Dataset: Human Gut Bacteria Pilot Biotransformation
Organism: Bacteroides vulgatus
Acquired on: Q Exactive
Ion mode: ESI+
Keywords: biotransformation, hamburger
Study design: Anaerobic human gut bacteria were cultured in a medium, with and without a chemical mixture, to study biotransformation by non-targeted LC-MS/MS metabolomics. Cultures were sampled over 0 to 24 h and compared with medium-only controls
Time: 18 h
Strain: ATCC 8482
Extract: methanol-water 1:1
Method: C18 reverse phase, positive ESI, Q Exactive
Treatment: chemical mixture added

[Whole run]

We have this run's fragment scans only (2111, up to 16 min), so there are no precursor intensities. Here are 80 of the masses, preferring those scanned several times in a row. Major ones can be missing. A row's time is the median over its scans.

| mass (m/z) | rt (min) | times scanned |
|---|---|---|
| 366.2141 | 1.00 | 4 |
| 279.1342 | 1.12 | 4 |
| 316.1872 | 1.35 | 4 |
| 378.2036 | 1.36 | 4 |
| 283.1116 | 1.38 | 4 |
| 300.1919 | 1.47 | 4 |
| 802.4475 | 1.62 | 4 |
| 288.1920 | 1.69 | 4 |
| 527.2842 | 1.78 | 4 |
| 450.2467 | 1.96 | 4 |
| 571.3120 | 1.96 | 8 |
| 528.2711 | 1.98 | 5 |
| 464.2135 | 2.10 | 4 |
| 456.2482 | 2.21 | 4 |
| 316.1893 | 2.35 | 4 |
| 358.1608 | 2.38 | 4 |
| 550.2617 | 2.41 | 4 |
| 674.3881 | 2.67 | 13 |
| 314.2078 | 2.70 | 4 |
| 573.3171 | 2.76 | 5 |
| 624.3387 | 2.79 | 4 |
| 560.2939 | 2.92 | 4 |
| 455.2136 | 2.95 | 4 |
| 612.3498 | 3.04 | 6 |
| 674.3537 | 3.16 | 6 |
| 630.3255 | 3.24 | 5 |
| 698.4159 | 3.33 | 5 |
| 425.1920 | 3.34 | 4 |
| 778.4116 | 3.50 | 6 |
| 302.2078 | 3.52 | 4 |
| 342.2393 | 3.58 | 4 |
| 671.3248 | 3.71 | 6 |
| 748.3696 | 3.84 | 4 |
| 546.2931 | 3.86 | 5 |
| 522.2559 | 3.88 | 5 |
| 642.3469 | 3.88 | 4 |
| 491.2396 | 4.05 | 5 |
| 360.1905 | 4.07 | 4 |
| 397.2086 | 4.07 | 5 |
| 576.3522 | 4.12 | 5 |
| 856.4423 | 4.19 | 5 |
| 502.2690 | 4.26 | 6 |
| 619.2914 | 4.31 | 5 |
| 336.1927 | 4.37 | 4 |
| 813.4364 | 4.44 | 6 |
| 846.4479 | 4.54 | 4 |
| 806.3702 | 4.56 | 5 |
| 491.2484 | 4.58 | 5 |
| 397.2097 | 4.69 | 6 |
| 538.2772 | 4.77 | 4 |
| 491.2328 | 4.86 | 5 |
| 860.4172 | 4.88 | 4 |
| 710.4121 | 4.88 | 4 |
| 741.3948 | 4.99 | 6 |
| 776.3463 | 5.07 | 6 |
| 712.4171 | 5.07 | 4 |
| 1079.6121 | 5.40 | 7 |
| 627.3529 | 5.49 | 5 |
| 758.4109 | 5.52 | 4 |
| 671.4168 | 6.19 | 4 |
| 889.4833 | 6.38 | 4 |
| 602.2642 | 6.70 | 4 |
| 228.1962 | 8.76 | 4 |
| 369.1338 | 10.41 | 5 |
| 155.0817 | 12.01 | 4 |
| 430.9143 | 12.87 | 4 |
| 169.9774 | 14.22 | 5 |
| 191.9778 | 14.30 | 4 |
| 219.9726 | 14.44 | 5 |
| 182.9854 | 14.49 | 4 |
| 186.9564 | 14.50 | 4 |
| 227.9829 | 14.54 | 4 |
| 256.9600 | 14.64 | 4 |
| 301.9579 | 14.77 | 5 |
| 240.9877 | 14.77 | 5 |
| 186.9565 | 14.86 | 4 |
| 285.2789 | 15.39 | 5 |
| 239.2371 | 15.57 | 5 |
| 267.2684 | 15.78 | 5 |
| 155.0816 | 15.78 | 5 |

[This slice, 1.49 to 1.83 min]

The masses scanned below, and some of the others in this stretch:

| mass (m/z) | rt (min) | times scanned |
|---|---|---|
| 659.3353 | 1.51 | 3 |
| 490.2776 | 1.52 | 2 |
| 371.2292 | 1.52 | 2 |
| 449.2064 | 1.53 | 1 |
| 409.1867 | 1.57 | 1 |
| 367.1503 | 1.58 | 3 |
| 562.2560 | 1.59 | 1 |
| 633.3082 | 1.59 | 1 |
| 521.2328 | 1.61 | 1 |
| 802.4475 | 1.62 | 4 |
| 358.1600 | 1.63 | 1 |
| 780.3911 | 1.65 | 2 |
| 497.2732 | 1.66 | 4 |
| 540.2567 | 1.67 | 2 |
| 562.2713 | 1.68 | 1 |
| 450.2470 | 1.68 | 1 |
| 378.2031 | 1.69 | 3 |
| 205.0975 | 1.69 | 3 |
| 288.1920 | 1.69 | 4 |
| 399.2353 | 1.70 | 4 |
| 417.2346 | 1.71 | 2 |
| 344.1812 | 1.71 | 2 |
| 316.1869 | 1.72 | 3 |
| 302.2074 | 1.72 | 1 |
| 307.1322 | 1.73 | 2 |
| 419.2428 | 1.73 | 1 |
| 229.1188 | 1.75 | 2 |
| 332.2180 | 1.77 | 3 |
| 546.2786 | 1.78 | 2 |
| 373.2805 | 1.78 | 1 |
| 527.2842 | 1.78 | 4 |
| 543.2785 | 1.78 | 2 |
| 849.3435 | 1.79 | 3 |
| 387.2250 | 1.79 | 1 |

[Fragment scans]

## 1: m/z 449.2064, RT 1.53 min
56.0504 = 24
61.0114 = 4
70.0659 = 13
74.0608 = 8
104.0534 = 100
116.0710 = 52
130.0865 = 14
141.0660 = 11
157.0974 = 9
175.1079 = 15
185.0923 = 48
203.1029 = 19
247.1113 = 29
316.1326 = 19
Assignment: Tentatively CSCCC(NC(=O)C(NC(=O)C(N)C(C)O)C(C)O)C(=O)N1CCCC1C(=O)O or a related isomer (C18H32N4O7S, [M+H]+). Likely class: Carboxylic acids and derivatives.
Annotated peaks:
  316.1326 C13H22N3O4S+
  247.1113 C10H19N2O3S+
  203.1029 C8H15N2O4+
  185.0923 C8H13N2O3+
  175.1079 C7H15N2O3+
  157.0974 C7H13N2O2+
  141.0660 C6H9N2O2+
  130.0865 C6H12NO2+
  116.0710 C5H10NO2+
  104.0534 C4H10NS+
  74.0608 C3H8NO+
  70.0659 C4H8N+
  61.0114 C2H5S+
  56.0504 C3H6N+

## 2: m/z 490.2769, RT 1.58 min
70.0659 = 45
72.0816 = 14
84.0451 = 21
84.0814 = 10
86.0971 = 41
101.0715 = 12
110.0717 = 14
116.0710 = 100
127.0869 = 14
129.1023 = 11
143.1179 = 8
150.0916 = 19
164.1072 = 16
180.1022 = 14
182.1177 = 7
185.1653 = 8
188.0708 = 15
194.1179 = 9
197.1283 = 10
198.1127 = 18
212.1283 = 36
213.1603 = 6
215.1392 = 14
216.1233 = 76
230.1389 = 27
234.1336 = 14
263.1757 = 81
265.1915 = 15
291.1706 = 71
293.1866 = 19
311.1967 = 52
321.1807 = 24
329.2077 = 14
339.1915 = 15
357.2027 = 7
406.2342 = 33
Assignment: Small ions: 164.1072 C10H14NO+, 150.0916 C9H12NO+, 143.1179 C7H15N2O+, 129.1023 C6H13N2O+, 127.0869 C6H11N2O+, 116.0710 C5H10NO2+, 110.0717 C5H8N3+, 101.0715 C4H9N2O+, 86.0971 C5H12N+, 84.0814 C5H10N+, 84.0451 C4H6NO+. Often a marker: 86.0971 (leucine or isoleucine immonium), 84.0451 (glutamate or glutamine fragment); isomers are possible. Ranked ion formulas (unconfirmed): C22H40N3O9+ 0.23.

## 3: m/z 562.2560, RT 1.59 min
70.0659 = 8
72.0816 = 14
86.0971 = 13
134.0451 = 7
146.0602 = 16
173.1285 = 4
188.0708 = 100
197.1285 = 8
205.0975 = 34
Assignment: Best ion formula, uncertain: C23H40N5O9S+. This spectrum alone may not be enough to confirm it.
Annotated peaks:
  205.0975 C11H13N2O2+
  197.1285 C10H17N2O2+
  188.0708 C11H10NO2+
  173.1285 C8H17N2O2+
  146.0602 C9H8NO+
  134.0451 C4H8NO4+
  86.0971 C5H12N+
  72.0816 C4H10N+
  70.0659 C4H8N+

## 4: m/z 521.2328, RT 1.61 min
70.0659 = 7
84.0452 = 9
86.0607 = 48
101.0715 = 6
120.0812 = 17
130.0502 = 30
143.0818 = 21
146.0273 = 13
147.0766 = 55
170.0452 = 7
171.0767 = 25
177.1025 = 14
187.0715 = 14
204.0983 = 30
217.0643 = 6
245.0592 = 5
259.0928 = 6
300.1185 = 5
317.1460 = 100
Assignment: Small ions: 171.0767 C7H11N2O3+, 170.0452 C7H8NO4+, 147.0766 C5H11N2O3+, 143.0818 C6H11N2O2+, 130.0502 C5H8NO3+, 120.0812 C8H10N+, 101.0715 C4H9N2O+, 86.0607 C4H8NO+. Often a marker: 120.0812 (phenylalanine immonium); isomers are possible. Ranked ion formulas (unconfirmed): C26H37N2O7S+ 0.15.

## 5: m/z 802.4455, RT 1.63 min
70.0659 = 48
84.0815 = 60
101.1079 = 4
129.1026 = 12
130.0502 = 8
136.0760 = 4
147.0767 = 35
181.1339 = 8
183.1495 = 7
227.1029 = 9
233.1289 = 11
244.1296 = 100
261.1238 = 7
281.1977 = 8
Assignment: Likely CC(NC(=O)C(N)CCCCN)C(=O)NC(C(=O)N1CCCC1C(=O)NC(Cc1ccc(O)cc1)C(=O)N1CCCC1C(=O)NC(CCC(N)=O)C(=O)O)C(C)C or a close isomer (C38H59N9O10, [M+H]+). Likely class: Carboxylic acids and derivatives.
Annotated peaks:
  281.1977 C14H25N4O2+
  261.1238 C14H17N2O3+
  244.1296 C10H18N3O4+
  233.1289 C13H17N2O2+
  227.1029 C10H15N2O4+
  183.1495 C10H19N2O+
  181.1339 C10H17N2O+
  147.0767 C5H11N2O3+
  136.0760 C8H10NO+
  130.0502 C5H8NO3+
  129.1026 C6H13N2O+
  101.1079 C5H13N2+
  84.0815 C5H10N+
  70.0659 C4H8N+

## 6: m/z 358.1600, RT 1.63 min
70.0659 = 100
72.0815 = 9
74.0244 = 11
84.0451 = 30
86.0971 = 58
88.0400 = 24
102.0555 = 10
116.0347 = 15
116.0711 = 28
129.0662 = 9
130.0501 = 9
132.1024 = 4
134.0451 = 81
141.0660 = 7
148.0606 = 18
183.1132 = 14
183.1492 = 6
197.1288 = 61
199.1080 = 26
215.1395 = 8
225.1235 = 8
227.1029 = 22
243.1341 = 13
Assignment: Likely formula C15H23N3O7 ([M+H]+, ion C15H24N3O7+).
Annotated peaks:
  243.1341 C11H19N2O4+
  227.1029 C10H15N2O4+
  225.1235 C11H17N2O3+
  215.1395 C10H19N2O3+
  199.1080 C9H15N2O3+
  197.1288 C10H17N2O2+
  183.1492 C10H19N2O+
  183.1132 C9H15N2O2+
  148.0606 C5H10NO4+
  141.0660 C6H9N2O2+
  134.0451 C4H8NO4+
  132.1024 C6H14NO2+
  130.0501 C5H8NO3+
  129.0662 C5H9N2O2+
  116.0711 C5H10NO2+
  116.0347 C4H6NO3+
  102.0555 C4H8NO2+
  88.0400 C3H6NO2+
  86.0971 C5H12N+
  84.0451 C4H6NO+
  74.0244 C2H4NO2+
  72.0815 C4H10N+
  70.0659 C4H8N+

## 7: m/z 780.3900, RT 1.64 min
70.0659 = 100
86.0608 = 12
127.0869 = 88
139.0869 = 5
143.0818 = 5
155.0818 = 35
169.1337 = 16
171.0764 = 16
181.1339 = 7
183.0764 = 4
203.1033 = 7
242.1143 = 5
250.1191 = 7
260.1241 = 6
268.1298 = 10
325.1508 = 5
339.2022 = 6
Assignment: Best ion formula, uncertain: C34H54N9O12+.
Annotated peaks:
  268.1298 C12H18N3O4+
  260.1241 C10H18N3O5+
  250.1191 C12H16N3O3+
  242.1143 C10H16N3O4+
  203.1033 C8H15N2O4+
  183.0764 C8H11N2O3+
  181.1339 C10H17N2O+
  171.0764 C7H11N2O3+
  169.1337 C9H17N2O+
  155.0818 C7H11N2O2+
  143.0818 C6H11N2O2+
  139.0869 C7H11N2O+
  127.0869 C6H11N2O+
  86.0608 C4H8NO+
  70.0659 C4H8N+

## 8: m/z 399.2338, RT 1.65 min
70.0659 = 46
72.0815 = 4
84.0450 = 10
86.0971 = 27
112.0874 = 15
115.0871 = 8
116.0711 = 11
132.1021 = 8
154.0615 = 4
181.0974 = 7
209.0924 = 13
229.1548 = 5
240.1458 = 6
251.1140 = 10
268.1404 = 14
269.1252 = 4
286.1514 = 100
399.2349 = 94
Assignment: Likely magnesium adduct ion: MgC18H35N2O6+.

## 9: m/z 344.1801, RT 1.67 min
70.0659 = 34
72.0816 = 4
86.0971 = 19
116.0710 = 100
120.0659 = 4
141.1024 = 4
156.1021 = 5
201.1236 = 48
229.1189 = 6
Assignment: Small ions: 156.1021 C8H14NO2+, 116.0710 C5H10NO2+, 86.0971 C5H12N+. Often a marker: 86.0971 (leucine or isoleucine immonium); isomers are possible.

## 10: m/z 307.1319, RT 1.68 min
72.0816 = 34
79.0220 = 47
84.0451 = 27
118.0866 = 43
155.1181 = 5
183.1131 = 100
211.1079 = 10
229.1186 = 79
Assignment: Small ions: 118.0866 C5H12NO2+, 84.0451 C4H6NO+. Often a marker: 84.0451 (glutamate or glutamine fragment); isomers are possible.

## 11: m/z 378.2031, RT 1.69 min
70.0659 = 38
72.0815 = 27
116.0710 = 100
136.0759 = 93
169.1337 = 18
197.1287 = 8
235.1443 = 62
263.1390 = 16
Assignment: Likely formula C19H27N3O5 ([M+H]+, ion C19H28N3O5+). Likely class: Carboxylic acids and derivatives.
Structure candidates for C19H27N3O5 [M+H]+, most likely first:
  27% Val-Tyr-Pro, CC(C)C(N)C(=O)NC(Cc1ccc(O)cc1)C(=O)N1CCCC1C(=O)O
  20% Tyr-Val-Pro, CC(C)C(NC(=O)C(N)Cc1ccc(O)cc1)C(=O)N1CCCC1C(=O)O
  53% not listed
Annotated peaks:
  263.1390 C14H19N2O3+
  235.1443 C13H19N2O2+
  197.1287 C10H17N2O2+
  169.1337 C9H17N2O+
  136.0759 C8H10NO+
  116.0710 C5H10NO2+
  72.0815 C4H10N+
  70.0659 C4H8N+

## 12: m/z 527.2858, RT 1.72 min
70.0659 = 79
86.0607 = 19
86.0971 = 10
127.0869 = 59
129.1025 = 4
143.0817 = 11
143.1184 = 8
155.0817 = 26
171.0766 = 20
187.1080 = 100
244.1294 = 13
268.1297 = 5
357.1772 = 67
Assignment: Likely formula C23H38N6O8 ([M+H]+, ion C23H39N6O8+).
Annotated peaks:
  357.1772 C15H25N4O6+
  268.1297 C12H18N3O4+
  244.1294 C10H18N3O4+
  187.1080 C8H15N2O3+
  171.0766 C7H11N2O3+
  155.0817 C7H11N2O2+
  143.1184 C7H15N2O+
  143.0817 C6H11N2O2+
  129.1025 C6H13N2O+
  127.0869 C6H11N2O+
  86.0971 C5H12N+
  86.0607 C4H8NO+
  70.0659 C4H8N+

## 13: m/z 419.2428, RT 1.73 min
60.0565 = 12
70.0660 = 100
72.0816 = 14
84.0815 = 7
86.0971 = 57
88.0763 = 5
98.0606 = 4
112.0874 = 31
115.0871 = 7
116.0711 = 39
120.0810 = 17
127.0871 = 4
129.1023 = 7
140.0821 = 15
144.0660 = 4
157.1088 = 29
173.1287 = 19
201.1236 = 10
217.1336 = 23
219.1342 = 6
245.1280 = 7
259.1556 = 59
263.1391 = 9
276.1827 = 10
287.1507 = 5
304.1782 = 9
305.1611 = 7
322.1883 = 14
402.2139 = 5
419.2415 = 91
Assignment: Likely Arg-Phe-Pro, NC(N)=NCCCC(N)C(=O)NC(Cc1ccccc1)C(=O)N1CCCC1C(=O)O or a close isomer (C20H30N6O4, [M+H]+).
Annotated peaks:
  419.2415 precursor
  402.2139 C20H28N5O4+ loss of NH3
  322.1883 C15H24N5O3+ loss of C5H7NO
  305.1611 C15H21N4O3+
  304.1782 C15H22N5O2+
  287.1507 C15H19N4O2+
  276.1827 C14H22N5O+
  263.1391 C14H19N2O3+
  259.1556 C14H19N4O+
  219.1342 C9H19N2O4+
  217.1336 C13H17N2O+
  201.1236 C9H17N2O3+
  173.1287 C8H17N2O2+
  157.1088 C6H13N4O+
  144.0660 C6H10NO3+
  140.0821 C6H10N3O+
  129.1023 C6H13N2O+
  127.0871 C6H11N2O+
  120.0810 C8H10N+
  116.0711 C5H10NO2+
  115.0871 C5H11N2O+
  112.0874 C5H10N3+
  98.0606 C5H8NO+
  88.0763 C4H10NO+
  86.0971 C5H12N+
  84.0815 C5H10N+
  72.0816 C4H10N+
  70.0660 C4H8N+

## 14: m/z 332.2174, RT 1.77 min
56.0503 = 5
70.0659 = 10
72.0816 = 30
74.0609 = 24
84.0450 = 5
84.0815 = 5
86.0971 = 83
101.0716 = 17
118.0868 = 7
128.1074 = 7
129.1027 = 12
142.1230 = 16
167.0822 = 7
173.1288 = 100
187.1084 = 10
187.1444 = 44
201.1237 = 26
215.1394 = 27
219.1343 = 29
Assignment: Likely formula C15H29N3O5 ([M+H]+, ion C15H30N3O5+).
Structure candidates for C15H29N3O5 [M+H]+, most likely first:
  20% Thr-Val-Leu, CC(C)CC(NC(=O)C(NC(=O)C(N)C(C)O)C(C)C)C(=O)O
  14% Thr-Val-Ile, CCC(C)C(NC(=O)C(NC(=O)C(N)C(C)O)C(C)C)C(=O)O
  66% not listed
Annotated peaks:
  219.1343 C9H19N2O4+
  215.1394 C10H19N2O3+
  201.1237 C9H17N2O3+
  187.1444 C9H19N2O2+
  187.1084 C8H15N2O3+
  173.1288 C8H17N2O2+
  167.0822 C8H11N2O2+
  142.1230 C8H16NO+
  129.1027 C6H13N2O+
  128.1074 C7H14NO+
  118.0868 C5H12NO2+
  101.0716 C4H9N2O+
  86.0971 C5H12N+
  84.0815 C5H10N+
  84.0450 C4H6NO+
  74.0609 C3H8NO+
  72.0816 C4H10N+
  70.0659 C4H8N+
  56.0503 C3H6N+

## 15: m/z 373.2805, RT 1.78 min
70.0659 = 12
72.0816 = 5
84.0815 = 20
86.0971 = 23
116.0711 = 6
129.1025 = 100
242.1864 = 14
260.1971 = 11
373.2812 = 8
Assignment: Tentatively Lys-Ile-Leu, CCC(C)C(NC(=O)C(N)CCCCN)C(=O)NC(CC(C)C)C(=O)O or a related isomer (C18H36N4O4, [M+H]+).
Annotated peaks:
  373.2812 precursor
  260.1971 C12H26N3O3+
  242.1864 C12H24N3O2+
  129.1025 C6H13N2O+
  116.0711 C5H10NO2+
  86.0971 C5H12N+
  84.0815 C5H10N+
  72.0816 C4H10N+
  70.0659 C4H8N+

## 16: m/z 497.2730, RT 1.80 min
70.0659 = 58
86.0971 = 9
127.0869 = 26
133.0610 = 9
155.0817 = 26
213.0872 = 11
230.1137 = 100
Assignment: Tentatively CCC(C)C(NC(=O)C1CCCN1C(=O)CN)C(=O)N1CCCC1C(=O)NC(CC(N)=O)C(=O)O or a related isomer (C22H36N6O7, [M+H]+). Likely class: Polypeptides.
Structure candidates for C22H36N6O7 [M+H]+, most likely first:
  20% CCC(C)C(NC(=O)C1CCCN1C(=O)CN)C(=O)N1CCCC1C(=O)NC(CC(N)=O)C(=O)O
  6% CC(C)CC(NC(=O)C1CCCN1C(=O)CN)C(=O)N1CCCC1C(=O)NC(CC(N)=O)C(=O)O (in silico)
  74% not listed
Annotated peaks:
  230.1137 C9H16N3O4+
  213.0872 C9H13N2O4+
  155.0817 C7H11N2O2+
  133.0610 C4H9N2O3+
  127.0869 C6H11N2O+
  86.0971 C5H12N+
  70.0659 C4H8N+

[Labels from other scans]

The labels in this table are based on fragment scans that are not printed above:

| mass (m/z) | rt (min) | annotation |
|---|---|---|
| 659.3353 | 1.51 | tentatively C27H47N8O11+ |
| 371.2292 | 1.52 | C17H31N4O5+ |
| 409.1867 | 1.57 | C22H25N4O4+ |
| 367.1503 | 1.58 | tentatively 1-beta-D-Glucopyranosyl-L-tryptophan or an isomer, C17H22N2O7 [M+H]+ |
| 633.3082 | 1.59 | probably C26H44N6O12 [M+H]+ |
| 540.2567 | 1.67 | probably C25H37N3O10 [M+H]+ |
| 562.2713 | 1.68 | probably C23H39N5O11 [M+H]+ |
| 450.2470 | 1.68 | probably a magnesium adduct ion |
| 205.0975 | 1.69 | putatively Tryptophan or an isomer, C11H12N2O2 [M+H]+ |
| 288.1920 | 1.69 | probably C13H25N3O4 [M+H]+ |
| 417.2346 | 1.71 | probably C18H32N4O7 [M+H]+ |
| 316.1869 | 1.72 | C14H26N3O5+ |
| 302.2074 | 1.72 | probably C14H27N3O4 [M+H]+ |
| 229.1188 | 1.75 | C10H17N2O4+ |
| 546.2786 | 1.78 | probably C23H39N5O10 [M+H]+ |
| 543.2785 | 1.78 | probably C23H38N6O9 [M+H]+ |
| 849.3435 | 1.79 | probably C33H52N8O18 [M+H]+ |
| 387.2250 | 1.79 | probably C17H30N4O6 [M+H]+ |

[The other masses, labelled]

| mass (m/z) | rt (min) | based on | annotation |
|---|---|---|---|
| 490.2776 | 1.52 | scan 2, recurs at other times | unknown (perhaps background, or a peak's tail) |
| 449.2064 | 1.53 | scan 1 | tentatively CSCCC(NC(=O)C(NC(=O)C(N)C(C)O)C(C)O)C(=O)N1CCCC1C(=O)O or an isomer, C18H32N4O7S [M+H]+ |
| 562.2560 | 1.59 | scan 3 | tentatively C23H40N5O9S+ |
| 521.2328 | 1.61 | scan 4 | unknown |
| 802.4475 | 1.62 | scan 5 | likely CC(NC(=O)C(N)CCCCN)C(=O)NC(C(=O)N1CCCC1C(=O)NC(Cc1ccc(O)cc1)C(=O)N1CCCC1C(=O)NC(CCC(N)=O)C(=O)O)C(C)C or an isomer, C38H59N9O10 [M+H]+ |
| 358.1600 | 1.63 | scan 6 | probably C15H23N3O7 [M+H]+ |
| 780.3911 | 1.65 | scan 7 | tentatively C34H54N9O12+ |
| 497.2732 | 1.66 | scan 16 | tentatively CCC(C)C(NC(=O)C1CCCN1C(=O)CN)C(=O)N1CCCC1C(=O)NC(CC(N)=O)C(=O)O or an isomer, C22H36N6O7 [M+H]+ |
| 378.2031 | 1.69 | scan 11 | probably C19H27N3O5 [M+H]+ |
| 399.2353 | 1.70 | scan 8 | probably a magnesium adduct ion |
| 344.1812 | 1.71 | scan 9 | unknown |
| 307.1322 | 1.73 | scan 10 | unknown |
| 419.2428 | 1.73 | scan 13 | likely Arg-Phe-Pro or an isomer, C20H30N6O4 [M+H]+ |
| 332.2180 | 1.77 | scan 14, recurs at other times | probably C15H29N3O5 [M+H]+ (perhaps background, or a peak's tail) |
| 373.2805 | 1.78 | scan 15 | tentatively Lys-Ile-Leu or an isomer, C18H36N4O4 [M+H]+ |
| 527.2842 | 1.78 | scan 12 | probably C23H38N6O8 [M+H]+ |